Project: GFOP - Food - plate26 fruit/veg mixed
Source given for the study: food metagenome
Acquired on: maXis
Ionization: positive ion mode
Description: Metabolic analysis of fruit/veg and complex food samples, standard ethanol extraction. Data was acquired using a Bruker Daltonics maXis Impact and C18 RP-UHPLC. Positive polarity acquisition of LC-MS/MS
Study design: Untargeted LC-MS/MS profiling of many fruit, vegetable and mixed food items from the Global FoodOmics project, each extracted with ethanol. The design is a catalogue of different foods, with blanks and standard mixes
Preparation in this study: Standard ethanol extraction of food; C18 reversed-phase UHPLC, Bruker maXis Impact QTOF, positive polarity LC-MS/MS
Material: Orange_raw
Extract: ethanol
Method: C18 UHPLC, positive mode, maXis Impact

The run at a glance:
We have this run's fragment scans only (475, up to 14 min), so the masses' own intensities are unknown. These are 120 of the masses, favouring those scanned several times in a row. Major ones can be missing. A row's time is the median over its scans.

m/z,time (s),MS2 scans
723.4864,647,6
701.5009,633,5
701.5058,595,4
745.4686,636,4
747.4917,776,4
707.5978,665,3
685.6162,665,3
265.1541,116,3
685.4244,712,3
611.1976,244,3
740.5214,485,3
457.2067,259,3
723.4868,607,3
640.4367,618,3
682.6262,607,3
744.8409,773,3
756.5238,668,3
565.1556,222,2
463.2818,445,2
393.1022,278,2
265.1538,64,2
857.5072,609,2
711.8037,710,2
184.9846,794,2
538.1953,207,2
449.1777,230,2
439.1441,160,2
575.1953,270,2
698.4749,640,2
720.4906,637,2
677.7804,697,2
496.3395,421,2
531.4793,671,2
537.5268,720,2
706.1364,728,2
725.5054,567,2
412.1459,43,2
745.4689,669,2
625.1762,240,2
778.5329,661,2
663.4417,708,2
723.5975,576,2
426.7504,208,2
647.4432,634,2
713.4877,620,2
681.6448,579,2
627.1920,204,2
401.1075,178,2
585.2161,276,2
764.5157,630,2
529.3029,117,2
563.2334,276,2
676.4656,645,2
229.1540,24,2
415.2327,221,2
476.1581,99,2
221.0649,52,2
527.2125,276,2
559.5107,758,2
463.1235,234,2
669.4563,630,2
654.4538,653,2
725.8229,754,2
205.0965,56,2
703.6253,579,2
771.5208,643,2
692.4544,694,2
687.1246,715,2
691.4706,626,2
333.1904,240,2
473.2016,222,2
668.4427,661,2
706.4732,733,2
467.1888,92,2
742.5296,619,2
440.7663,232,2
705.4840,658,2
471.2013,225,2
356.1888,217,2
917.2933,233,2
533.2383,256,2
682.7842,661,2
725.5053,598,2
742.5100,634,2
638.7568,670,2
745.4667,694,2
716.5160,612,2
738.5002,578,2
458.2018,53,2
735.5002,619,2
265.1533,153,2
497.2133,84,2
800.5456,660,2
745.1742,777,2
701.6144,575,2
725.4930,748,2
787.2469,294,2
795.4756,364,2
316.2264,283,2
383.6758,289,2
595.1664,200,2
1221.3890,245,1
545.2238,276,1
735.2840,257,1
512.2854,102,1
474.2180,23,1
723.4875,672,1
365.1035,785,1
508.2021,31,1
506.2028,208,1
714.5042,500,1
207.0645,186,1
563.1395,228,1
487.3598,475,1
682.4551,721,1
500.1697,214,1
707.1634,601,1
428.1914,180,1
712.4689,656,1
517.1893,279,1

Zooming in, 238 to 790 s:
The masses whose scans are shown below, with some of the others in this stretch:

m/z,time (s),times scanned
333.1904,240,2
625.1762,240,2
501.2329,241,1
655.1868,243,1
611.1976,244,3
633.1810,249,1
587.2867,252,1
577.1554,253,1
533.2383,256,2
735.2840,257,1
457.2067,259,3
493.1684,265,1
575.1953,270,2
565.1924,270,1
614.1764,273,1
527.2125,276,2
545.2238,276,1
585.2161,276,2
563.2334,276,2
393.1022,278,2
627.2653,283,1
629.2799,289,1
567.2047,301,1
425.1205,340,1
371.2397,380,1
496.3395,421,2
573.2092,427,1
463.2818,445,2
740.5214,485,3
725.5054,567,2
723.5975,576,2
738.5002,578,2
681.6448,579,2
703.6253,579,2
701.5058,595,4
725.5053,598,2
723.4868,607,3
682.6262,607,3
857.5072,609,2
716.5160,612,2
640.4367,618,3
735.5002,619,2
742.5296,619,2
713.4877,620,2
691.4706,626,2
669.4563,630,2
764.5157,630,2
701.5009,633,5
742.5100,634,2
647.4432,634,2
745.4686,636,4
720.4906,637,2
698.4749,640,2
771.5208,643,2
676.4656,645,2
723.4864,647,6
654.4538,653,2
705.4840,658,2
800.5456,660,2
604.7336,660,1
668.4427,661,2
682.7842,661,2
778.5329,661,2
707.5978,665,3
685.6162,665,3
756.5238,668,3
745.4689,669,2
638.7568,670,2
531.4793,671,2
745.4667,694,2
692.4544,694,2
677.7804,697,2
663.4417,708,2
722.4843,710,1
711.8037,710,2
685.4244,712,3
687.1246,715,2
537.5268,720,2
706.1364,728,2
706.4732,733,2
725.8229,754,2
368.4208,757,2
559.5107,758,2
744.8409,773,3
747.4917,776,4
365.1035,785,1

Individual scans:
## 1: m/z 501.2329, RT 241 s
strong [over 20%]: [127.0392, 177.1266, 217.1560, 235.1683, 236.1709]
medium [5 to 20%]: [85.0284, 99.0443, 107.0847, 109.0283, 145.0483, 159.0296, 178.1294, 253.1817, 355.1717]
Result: Ion C24H37O11+, likely [M+H]+ of C24H36O11; structure open. Estimated probability 0.91.
Fragment ions:
85.0284: C4H5O2+
99.0443: C5H7O2+
107.0847: C8H11+
109.0283: C6H5O2+
127.0392: C6H7O3+
145.0483: C6H9O4+
159.0296: C6H7O5+
177.1266: C12H17O+
217.1560: C15H21O+
235.1683: C15H23O2+
355.1717: C18H27O7+ loss of C6H10O4

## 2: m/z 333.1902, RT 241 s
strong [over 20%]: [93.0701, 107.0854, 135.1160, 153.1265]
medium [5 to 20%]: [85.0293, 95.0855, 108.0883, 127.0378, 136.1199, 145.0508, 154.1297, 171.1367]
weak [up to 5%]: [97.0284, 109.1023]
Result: Ion C16H29O7+, likely [M+H]+ of C16H28O7; structure open. Estimated probability 0.89. Likely class: Prenol lipids.
Fragment ions:
85.0293: C4H5O2+
93.0701: C7H9+
95.0855: C7H11+
107.0854: C8H11+
127.0378: C6H7O3+
135.1160: C10H15+ loss of C6H14O7
153.1265: C10H17O+ loss of C6H12O6
171.1367: C10H19O2+ loss of C6H10O5

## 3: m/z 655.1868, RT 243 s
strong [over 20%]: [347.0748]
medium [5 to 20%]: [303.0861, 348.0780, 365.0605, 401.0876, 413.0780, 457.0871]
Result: Ion formula C29H35O17+; adduct and structure open. Estimated probability 0.99. Likely class: Flavonoids.
Fragment ions:
303.0861: C16H15O6+
347.0748: C17H15O8+
413.0780: C10H21O17+

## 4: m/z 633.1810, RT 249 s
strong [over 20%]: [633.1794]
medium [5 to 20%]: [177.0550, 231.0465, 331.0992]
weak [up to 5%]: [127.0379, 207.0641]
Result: Ion formula probably C28H34NaO15+. Estimated probability 0.51.
Fragment ions:
127.0379: C6H7O3+
177.0550: C10H9O3+
231.0465: C7H12NaO7+
633.1794: C28H34NaO15+ precursor
Ranked candidates for C28H34O15 [M+Na]+:
Hesperidin, COc1ccc(C2CC(=O)c3c(O)cc(OC4OC(COC5OC(C)C(O)C(O)C5O)C(O)C(O)C4O)cc3O2)cc1O: 38%
something else: 62%

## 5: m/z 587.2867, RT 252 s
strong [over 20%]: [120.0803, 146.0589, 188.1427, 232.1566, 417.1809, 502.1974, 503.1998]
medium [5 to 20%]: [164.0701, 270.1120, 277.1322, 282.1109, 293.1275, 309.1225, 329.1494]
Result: Ion C33H39N4O6+, likely [M+H]+ of C33H38N4O6; structure open. Estimated probability 0.86. Likely class: Carboxylic acids and derivatives.
Fragment ions:
120.0803: C8H10N+
146.0589: C9H8NO+
164.0701: C9H10NO2+
188.1427: C13H18N+
270.1120: C16H16NO3+
277.1322: C18H17N2O+
282.1109: C17H16NO3+
293.1275: C18H17N2O2+
309.1225: C18H17N2O3+
502.1974: C28H28N3O6+ loss of C5H11N

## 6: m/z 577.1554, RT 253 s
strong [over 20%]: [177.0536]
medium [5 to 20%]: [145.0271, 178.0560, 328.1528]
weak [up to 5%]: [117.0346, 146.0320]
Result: Ion formula probably C27H29O14+. Estimated probability 0.63.
Fragment ions:
145.0271: C9H5O2+
177.0536: C10H9O3+

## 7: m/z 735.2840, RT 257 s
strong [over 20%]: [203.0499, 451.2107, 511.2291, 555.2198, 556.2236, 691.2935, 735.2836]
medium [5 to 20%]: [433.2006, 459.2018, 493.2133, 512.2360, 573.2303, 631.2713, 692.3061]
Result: [M+Na]+ of C34H48O16; a weak lead is Nomilinic acid glycoside, CC(=O)OC(CC(=O)O)C1(C)C(C(C)(C)O)CC(=O)C2(C)C1CCC(C)(C(OC1OC(CO)C(O)C(O)C1O)c1ccoc1)C21OC1C(=O)O or something close to it. Estimated probability 0.52.
Fragment ions:
555.2198: C28H36NaO10+ loss of C6H12O6
691.2935: C33H48NaO14+ loss of CO2
735.2836: C34H48NaO16+ precursor
Ranked candidates for C34H48O16 [M+Na]+:
Nomilinic acid glycoside, CC(=O)OC(CC(=O)O)C1(C)C(C(C)(C)O)CC(=O)C2(C)C1CCC(C)(C(OC1OC(CO)C(O)C(O)C1O)c1ccoc1)C21OC1C(=O)O: 15%
something else: 85%

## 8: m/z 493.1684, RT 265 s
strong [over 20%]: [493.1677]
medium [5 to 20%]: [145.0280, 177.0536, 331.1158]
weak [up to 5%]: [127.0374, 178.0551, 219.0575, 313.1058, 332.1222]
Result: Ion formula probably C24H29O11+. Another ion of the same compound would help confirm this. Estimated probability 0.60.
Fragment ions:
127.0374: C6H7O3+
145.0280: C9H5O2+
177.0536: C10H9O3+
313.1058: C18H17O5+ loss of C6H12O6
331.1158: C18H19O6+ loss of C6H10O5
493.1677: C24H29O11+ precursor

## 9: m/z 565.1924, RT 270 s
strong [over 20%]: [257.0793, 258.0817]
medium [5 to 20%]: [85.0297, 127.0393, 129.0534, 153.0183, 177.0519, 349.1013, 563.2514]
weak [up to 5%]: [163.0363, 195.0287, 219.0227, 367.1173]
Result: [M+H]+ of C27H32O13; a weak lead is CC1OC(OCC2OC(Oc3cc(O)c4c(c3)OC(c3ccccc3)CC4=O)C(O)C(O)C2O)C(O)C(O)C1O or something close to it. Estimated probability 0.52. Likely class: Flavonoids.
Fragment ions:
85.0297: C4H5O2+
127.0393: C6H7O3+
129.0534: C6H9O3+
153.0183: C7H5O4+
195.0287: C9H7O5+
257.0793: C15H13O4+
367.1173: C21H19O6+ loss of C6H14O7
Ranked candidates for C27H32O13 [M+H]+:
CC1OC(OCC2OC(Oc3cc(O)c4c(c3)OC(c3ccccc3)CC4=O)C(O)C(O)C2O)C(O)C(O)C1O: 24%
Pinocembrin 7-rhamnosylglucoside, CC1OC(OC2C(Oc3cc(O)c4c(c3)OC(c3ccccc3)CC4=O)OC(CO)C(O)C2O)C(O)C(O)C1O: 17%
CC1OC(OC2C(O)C(CO)OC(Oc3cc(O)c4c(c3)OC(c3ccccc3)CC4=O)C2O)C(O)C(O)C1O: 4%
something else: 55%

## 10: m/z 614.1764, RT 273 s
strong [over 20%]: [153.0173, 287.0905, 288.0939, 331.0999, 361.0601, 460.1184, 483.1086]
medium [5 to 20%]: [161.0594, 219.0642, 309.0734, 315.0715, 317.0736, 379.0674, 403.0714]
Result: Formula candidates: C26H32NO16+ 0.10. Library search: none.

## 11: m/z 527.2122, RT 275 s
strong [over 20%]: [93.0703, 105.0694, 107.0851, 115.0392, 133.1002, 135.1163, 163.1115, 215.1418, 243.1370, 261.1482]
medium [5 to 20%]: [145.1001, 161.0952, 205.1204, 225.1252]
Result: Ion formula probably C25H35O12+. Estimated probability 0.70.
Fragment ions:
93.0703: C7H9+
105.0694: C8H9+
107.0851: C8H11+
115.0392: C5H7O3+
133.1002: C10H13+
135.1163: C10H15+
145.1001: C11H13+
161.0952: C11H13O+
163.1115: C11H15O+
205.1204: C13H17O2+
215.1418: C15H19O+
225.1252: C16H17O+
243.1370: C16H19O2+
261.1482: C16H21O3+

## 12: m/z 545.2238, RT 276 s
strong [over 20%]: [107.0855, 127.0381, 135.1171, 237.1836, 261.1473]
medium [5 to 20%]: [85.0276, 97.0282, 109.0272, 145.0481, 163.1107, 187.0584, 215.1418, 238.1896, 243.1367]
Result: Ion C25H37O13+, likely [M+H]+ of C25H36O13; structure open. Estimated probability 0.82.
Fragment ions:
85.0276: C4H5O2+
97.0282: C5H5O2+
107.0855: C8H11+
109.0272: C6H5O2+
127.0381: C6H7O3+
135.1171: C10H15+
145.0481: C6H9O4+
163.1107: C11H15O+
187.0584: C8H11O5+
215.1418: C15H19O+
237.1836: C15H25O2+
243.1367: C16H19O2+
261.1473: C16H21O3+

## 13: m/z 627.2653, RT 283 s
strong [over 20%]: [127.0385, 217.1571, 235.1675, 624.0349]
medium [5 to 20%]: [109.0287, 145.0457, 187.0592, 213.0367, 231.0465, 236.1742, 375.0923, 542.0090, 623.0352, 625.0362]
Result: Ion C30H43O14+, likely [M+H]+ of C30H42O14; structure open. Estimated probability 0.77.
Fragment ions:
109.0287: C6H5O2+
127.0385: C6H7O3+
187.0592: C8H11O5+
213.0367: C9H9O6+
217.1571: C15H21O+
235.1675: C15H23O2+
375.0923: C15H19O11+

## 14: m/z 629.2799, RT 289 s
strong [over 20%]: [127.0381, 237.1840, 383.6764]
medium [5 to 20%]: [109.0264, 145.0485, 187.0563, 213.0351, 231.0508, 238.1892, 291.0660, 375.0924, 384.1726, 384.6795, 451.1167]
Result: Ion C30H45O14+, likely [M+H]+ of C30H44O14; structure open. Estimated probability 0.82.
Fragment ions:
109.0264: C6H5O2+
127.0381: C6H7O3+
145.0485: C6H9O4+
231.0508: C9H11O7+
237.1840: C15H25O2+
291.0660: C18H11O4+
375.0924: C15H19O11+

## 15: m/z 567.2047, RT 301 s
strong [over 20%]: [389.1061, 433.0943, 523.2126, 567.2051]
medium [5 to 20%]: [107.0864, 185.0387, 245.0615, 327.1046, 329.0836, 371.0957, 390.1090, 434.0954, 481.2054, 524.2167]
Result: Mass differences fit CO2 to 523.2126. Low-mass fragments fit 107.0864 C8H11+. No confident formula. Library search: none.

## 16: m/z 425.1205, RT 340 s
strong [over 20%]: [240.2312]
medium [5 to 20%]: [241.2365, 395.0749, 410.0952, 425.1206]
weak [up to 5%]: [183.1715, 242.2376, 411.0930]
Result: Ion formula C21H22NaO8+; adduct and structure open. A better scan would help confirm this. Some main peaks are unassigned, so the spectrum may be mixed.

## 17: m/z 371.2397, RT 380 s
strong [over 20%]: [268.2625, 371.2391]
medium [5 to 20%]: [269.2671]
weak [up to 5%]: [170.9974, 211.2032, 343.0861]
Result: Ion formula probably C18H36NaO6+. This spectrum alone may not be enough to confirm it.

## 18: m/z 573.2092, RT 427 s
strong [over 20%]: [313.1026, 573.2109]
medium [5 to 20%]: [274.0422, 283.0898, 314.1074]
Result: Ion C31H34NaO9+, likely [M+Na]+ of C31H34O9; structure open. A better scan would help confirm this. Estimated probability 0.86.

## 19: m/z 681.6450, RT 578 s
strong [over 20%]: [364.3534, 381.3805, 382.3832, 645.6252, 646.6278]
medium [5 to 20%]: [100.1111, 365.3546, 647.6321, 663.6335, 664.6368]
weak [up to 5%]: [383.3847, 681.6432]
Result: [M+H]+ of C42H84N2O4; a weak lead is CCCCCCC(O)CCCCCCCCCCC(=O)NCCCCCCNC(=O)CCCCCCCCCCC(O)CCCCCC or something close to it. Estimated probability 0.51. Likely class: Fatty Acyls.
Fragment ions:
100.1111: C6H14N+
364.3534: C24H46NO+
381.3805: C24H49N2O+
645.6252: C42H81N2O2+ loss of 2 H2O
663.6335: C42H83N2O3+ loss of H2O
681.6432: C42H85N2O4+ precursor

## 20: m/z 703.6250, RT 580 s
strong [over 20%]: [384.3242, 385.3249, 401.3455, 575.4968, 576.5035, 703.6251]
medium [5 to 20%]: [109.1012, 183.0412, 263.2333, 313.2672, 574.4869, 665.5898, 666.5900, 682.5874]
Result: Elutes with scan 19, and the two masses fit one molecule, C42H84N2O4, as [M+H]+ there and [M+Na]+ here. So this ion is probably C42H84N2NaO4+.
Fragment ions:
109.1012: C8H13+
401.3455: C24H46N2NaO+
575.4968: C35H68NaO4+ loss of C7H16N2
703.6251: C42H84N2NaO4+ precursor

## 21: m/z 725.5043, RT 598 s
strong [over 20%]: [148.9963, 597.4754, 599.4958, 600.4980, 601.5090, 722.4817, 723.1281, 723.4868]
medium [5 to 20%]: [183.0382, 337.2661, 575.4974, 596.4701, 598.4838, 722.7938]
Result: Ion C41H74O8P+, likely [M+H]+ of C41H73O8P; structure open. Estimated probability 0.86. Likely class: Glycerophospholipids.

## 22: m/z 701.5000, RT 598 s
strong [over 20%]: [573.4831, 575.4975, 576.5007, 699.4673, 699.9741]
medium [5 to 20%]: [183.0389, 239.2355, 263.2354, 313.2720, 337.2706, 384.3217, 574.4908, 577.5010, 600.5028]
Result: Ion formula probably C40H70NaO8+. Another ion of the same compound would help confirm this.

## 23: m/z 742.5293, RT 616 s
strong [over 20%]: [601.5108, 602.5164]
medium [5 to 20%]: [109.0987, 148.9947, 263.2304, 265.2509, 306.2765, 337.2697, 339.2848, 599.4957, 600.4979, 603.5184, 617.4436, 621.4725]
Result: Ion formula probably C41H77NO8P+. A better scan would help confirm this. Estimated probability 0.52.
Fragment ions:
265.2509: C18H33O+
306.2765: C20H36NO+
337.2697: C21H37O3+
339.2848: C21H39O3+

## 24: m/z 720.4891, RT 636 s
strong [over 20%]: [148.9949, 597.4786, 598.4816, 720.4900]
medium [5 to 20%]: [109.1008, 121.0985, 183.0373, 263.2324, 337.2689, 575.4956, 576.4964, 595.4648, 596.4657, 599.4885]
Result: Formula candidates: C39H72NNaO7P+ 0.12. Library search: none.

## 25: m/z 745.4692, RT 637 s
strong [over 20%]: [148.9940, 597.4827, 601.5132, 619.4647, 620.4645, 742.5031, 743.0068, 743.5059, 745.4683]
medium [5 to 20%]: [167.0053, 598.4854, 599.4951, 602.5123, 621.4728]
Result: Ion formula probably C41H71NaO8P+. A better scan would help confirm this. Some main peaks are unassigned, so the spectrum may be mixed.

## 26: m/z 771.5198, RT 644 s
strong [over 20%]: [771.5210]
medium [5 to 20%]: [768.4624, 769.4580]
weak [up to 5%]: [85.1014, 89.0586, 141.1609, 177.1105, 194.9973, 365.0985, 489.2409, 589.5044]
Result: Low-mass fragments fit 89.0586 C4H9O2+, 85.1014 C6H13+. Commonly read as 89.0586 (polyethylene glycol unit), though other structures fit. No confident formula. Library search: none.

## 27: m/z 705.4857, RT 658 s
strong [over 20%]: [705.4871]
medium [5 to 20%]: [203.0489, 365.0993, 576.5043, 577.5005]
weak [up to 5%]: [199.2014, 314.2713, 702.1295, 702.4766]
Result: Formula candidates: C41H70O7P+ 0.12. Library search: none.

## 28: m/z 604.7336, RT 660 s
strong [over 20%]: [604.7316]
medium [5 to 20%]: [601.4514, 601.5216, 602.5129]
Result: Likely inorganic or metal-containing ion. Estimated probability 0.80.

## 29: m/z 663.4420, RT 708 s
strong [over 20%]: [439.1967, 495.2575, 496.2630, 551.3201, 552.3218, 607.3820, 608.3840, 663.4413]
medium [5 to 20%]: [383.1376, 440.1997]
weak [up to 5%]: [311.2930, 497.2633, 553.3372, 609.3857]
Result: Mass differences fit C4H8 to 607.3820. Formula candidates: C38H63O9+ 0.10. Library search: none.

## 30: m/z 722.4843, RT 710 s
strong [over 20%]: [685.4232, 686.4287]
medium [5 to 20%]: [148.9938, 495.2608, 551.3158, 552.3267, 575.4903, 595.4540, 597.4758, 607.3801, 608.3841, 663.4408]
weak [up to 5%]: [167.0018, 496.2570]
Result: Ion formula probably C39H71NaO8P+. What was isolated is the M+1 isotope of that ion.

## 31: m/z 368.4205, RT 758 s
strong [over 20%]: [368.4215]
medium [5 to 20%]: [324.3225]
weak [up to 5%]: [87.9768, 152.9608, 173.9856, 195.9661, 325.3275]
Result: Ion formula probably C25H54N+. A better scan would help confirm this.

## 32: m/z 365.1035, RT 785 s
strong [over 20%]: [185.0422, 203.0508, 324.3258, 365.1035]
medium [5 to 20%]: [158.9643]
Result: Ion formula probably C12H22NaO11+.

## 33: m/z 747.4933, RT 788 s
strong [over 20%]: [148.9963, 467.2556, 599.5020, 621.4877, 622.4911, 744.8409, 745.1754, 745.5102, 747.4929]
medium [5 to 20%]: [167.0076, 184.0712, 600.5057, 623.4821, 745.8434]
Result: Likely CCCCCC=CCC=CCCCCCCCC(=O)OCC(COP(=O)(O)OCC)OC(=O)CCCCCCCC=CCC=CCCCCC or a close isomer (C41H73O8P, [M+Na]+). Estimated probability 0.83. Likely class: Glycerophospholipids.
Fragment ions:
148.9963: C2H7NaO4P+
167.0076: C2H9NaO5P+
747.4929: C41H73NaO8P+ precursor
Ranked candidates for C41H73O8P [M+Na]+:
CCCCCC=CCC=CCCCCCCCC(=O)OCC(COP(=O)(O)OCC)OC(=O)CCCCCCCC=CCC=CCCCCC: 30%
CCCC=CCC=CCCCCCCCC(=O)OCC(COP(=O)(O)OCC)OC(=O)CCCCCCCCCC=CCC=CCCCCC: 21%
CCCCC=CCC=CCCCCCCCC(=O)OCC(COP(=O)(O)OCC)OC(=O)CCCCCCCC=CCC=CCCCCCC: 7%
something else: 42%

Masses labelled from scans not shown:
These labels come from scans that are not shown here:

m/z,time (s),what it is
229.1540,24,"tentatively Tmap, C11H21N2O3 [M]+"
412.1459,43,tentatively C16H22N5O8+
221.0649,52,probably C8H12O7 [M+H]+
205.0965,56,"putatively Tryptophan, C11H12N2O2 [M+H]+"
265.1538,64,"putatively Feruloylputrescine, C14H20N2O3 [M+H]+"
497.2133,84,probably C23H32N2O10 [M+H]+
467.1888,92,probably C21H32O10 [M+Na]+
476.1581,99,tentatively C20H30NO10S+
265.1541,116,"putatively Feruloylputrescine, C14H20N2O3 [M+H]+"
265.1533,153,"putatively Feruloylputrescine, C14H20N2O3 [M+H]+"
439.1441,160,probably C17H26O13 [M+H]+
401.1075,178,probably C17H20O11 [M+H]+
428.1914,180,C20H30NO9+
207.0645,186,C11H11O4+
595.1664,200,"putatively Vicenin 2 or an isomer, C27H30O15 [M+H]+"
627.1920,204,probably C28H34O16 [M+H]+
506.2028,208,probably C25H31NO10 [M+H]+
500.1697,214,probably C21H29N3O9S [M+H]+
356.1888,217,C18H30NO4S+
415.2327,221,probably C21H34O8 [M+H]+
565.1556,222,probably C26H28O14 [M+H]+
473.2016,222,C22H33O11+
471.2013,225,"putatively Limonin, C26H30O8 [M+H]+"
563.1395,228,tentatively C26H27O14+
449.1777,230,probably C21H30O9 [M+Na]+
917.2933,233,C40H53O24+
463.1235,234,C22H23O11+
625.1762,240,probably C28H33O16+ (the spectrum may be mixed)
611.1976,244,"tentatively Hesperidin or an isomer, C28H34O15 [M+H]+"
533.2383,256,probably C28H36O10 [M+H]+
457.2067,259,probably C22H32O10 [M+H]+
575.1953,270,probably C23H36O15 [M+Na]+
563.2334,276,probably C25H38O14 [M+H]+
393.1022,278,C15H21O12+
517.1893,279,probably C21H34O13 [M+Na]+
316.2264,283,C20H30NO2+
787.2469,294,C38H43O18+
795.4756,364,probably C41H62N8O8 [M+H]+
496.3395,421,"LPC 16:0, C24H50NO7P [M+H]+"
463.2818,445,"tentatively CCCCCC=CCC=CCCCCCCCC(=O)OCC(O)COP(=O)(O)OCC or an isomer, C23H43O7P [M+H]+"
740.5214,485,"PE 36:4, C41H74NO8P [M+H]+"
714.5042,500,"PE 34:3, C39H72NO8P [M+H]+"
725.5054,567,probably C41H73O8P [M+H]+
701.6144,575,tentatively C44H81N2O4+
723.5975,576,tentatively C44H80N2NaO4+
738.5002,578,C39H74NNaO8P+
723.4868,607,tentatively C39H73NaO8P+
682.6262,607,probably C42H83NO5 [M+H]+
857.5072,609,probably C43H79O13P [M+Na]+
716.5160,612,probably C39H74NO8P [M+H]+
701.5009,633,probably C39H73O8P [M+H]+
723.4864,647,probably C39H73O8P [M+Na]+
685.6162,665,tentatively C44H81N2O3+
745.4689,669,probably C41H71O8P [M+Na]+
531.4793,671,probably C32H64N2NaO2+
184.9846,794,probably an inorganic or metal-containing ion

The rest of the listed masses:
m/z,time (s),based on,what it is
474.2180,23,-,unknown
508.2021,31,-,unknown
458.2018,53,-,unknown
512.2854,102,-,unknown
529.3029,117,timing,probably [2M+H]+ of the molecule that gives 265.1541 (putatively Feruloylputrescine)
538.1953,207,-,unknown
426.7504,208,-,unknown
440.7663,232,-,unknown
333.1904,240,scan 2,probably C16H28O7 [M+H]+
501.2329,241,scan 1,probably C24H36O11 [M+H]+
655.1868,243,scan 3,C29H35O17+
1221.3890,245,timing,probably [2M+H]+ of the molecule that gives 611.1976 (tentatively Hesperidin or an isomer)
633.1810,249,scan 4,tentatively C28H34NaO15+
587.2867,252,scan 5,probably C33H38N4O6 [M+H]+
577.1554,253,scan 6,tentatively C27H29O14+
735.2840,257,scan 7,"tentatively Nomilinic acid glycoside or an isomer, C34H48O16 [M+Na]+"
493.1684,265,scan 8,tentatively C24H29O11+
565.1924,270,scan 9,"tentatively CC1OC(OCC2OC(Oc3cc(O)c4c(c3)OC(c3ccccc3)CC4=O)C(O)C(O)C2O)C(O)C(O)C1O or an isomer, C27H32O13 [M+H]+"
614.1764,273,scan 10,unknown
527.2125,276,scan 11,tentatively C25H35O12+
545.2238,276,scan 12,probably C25H36O13 [M+H]+
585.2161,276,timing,probably [M+Na]+ of the molecule that gives 563.2334 (C25H38O14)
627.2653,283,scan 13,probably C30H42O14 [M+H]+
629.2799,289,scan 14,probably C30H44O14 [M+H]+
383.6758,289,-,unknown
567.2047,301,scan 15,unknown
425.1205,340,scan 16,probably C21H22NaO8+ (the spectrum may be mixed)
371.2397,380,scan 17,tentatively C18H36NaO6+
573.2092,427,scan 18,probably C31H34O9 [M+Na]+
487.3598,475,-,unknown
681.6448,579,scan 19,"tentatively CCCCCCC(O)CCCCCCCCCCC(=O)NCCCCCCNC(=O)CCCCCCCCCCC(O)CCCCCC or an isomer, C42H84N2O4 [M+H]+, usually a lab contaminant"
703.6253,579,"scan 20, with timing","probably [M+Na]+ of the molecule that gives 681.6448 (C42H84N2O4), usually a lab contaminant"
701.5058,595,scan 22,tentatively C40H70NaO8+
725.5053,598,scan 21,probably C41H73O8P [M+H]+
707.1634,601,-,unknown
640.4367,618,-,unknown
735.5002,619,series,"likely a PEG-type polymer or detergent, one of a series 44.026 Da apart in neutral mass"
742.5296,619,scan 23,tentatively C41H77NO8P+
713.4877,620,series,"likely a PEG-type polymer or detergent, one of a series 44.026 Da apart in neutral mass"
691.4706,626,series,"likely a PEG-type polymer or detergent, one of a series 44.026 Da apart in neutral mass"
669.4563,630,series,"likely a PEG-type polymer or detergent, one of a series 44.026 Da apart in neutral mass"
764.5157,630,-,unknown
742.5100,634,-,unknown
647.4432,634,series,"likely a PEG-type polymer or detergent, one of a series 44.026 Da apart in neutral mass"
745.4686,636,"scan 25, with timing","tentatively C41H71NaO8P+ (the spectrum may be mixed), though it may just be [M+2Na-H]+ of the molecule that gives 701.5009 (C39H73O8P)"
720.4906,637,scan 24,unknown
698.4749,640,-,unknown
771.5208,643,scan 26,unknown
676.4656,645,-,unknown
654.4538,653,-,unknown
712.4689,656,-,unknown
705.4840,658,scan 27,unknown
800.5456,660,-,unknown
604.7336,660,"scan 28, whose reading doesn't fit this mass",unknown
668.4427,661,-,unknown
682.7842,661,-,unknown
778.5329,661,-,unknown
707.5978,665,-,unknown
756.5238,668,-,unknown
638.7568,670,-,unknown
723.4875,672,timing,probably [M+H]+ of the molecule that gives 745.4689 (C41H71O8P)
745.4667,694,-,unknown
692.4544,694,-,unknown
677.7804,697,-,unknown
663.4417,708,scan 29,unknown
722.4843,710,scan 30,perhaps an isotope peak of C39H71NaO8P+
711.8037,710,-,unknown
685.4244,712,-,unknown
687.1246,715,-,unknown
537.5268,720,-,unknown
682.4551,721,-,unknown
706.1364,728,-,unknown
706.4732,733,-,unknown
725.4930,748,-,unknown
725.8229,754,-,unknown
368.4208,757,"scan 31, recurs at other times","tentatively C25H54N+ (perhaps background, or a peak's tail)"
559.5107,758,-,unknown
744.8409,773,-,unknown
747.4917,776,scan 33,"likely CCCCCC=CCC=CCCCCCCCC(=O)OCC(COP(=O)(O)OCC)OC(=O)CCCCCCCC=CCC=CCCCCC or an isomer, C41H73O8P [M+Na]+"
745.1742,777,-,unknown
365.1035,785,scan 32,tentatively C12H22NaO11+

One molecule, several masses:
- At 116 s, 2 masses probably come from one molecule, putatively Feruloylputrescine (C14H20N2O3): 265.1541 [M+H]+ and 529.3029 [2M+H]+.
- At 244 s, 2 masses probably come from one molecule, tentatively Hesperidin or an isomer (C28H34O15): 611.1976 [M+H]+ and 1221.3890 [2M+H]+.
- At 276 s, 2 masses probably come from one molecule, C25H38O14: 563.2334 [M+H]+ and 585.2161 [M+Na]+.
- At 579 s, 2 masses probably come from one molecule, tentatively CCCCCCC(O)CCCCCCCCCCC(=O)NCCCCCCNC(=O)CCCCCCCCCCC(O)CCCCCC or an isomer (C42H84N2O4), usually a lab contaminant: 681.6448 [M+H]+ and 703.6253 [M+Na]+.
- At 669 s, 2 masses probably come from one molecule, C41H71O8P: 745.4689 [M+Na]+ and 723.4875 [M+H]+.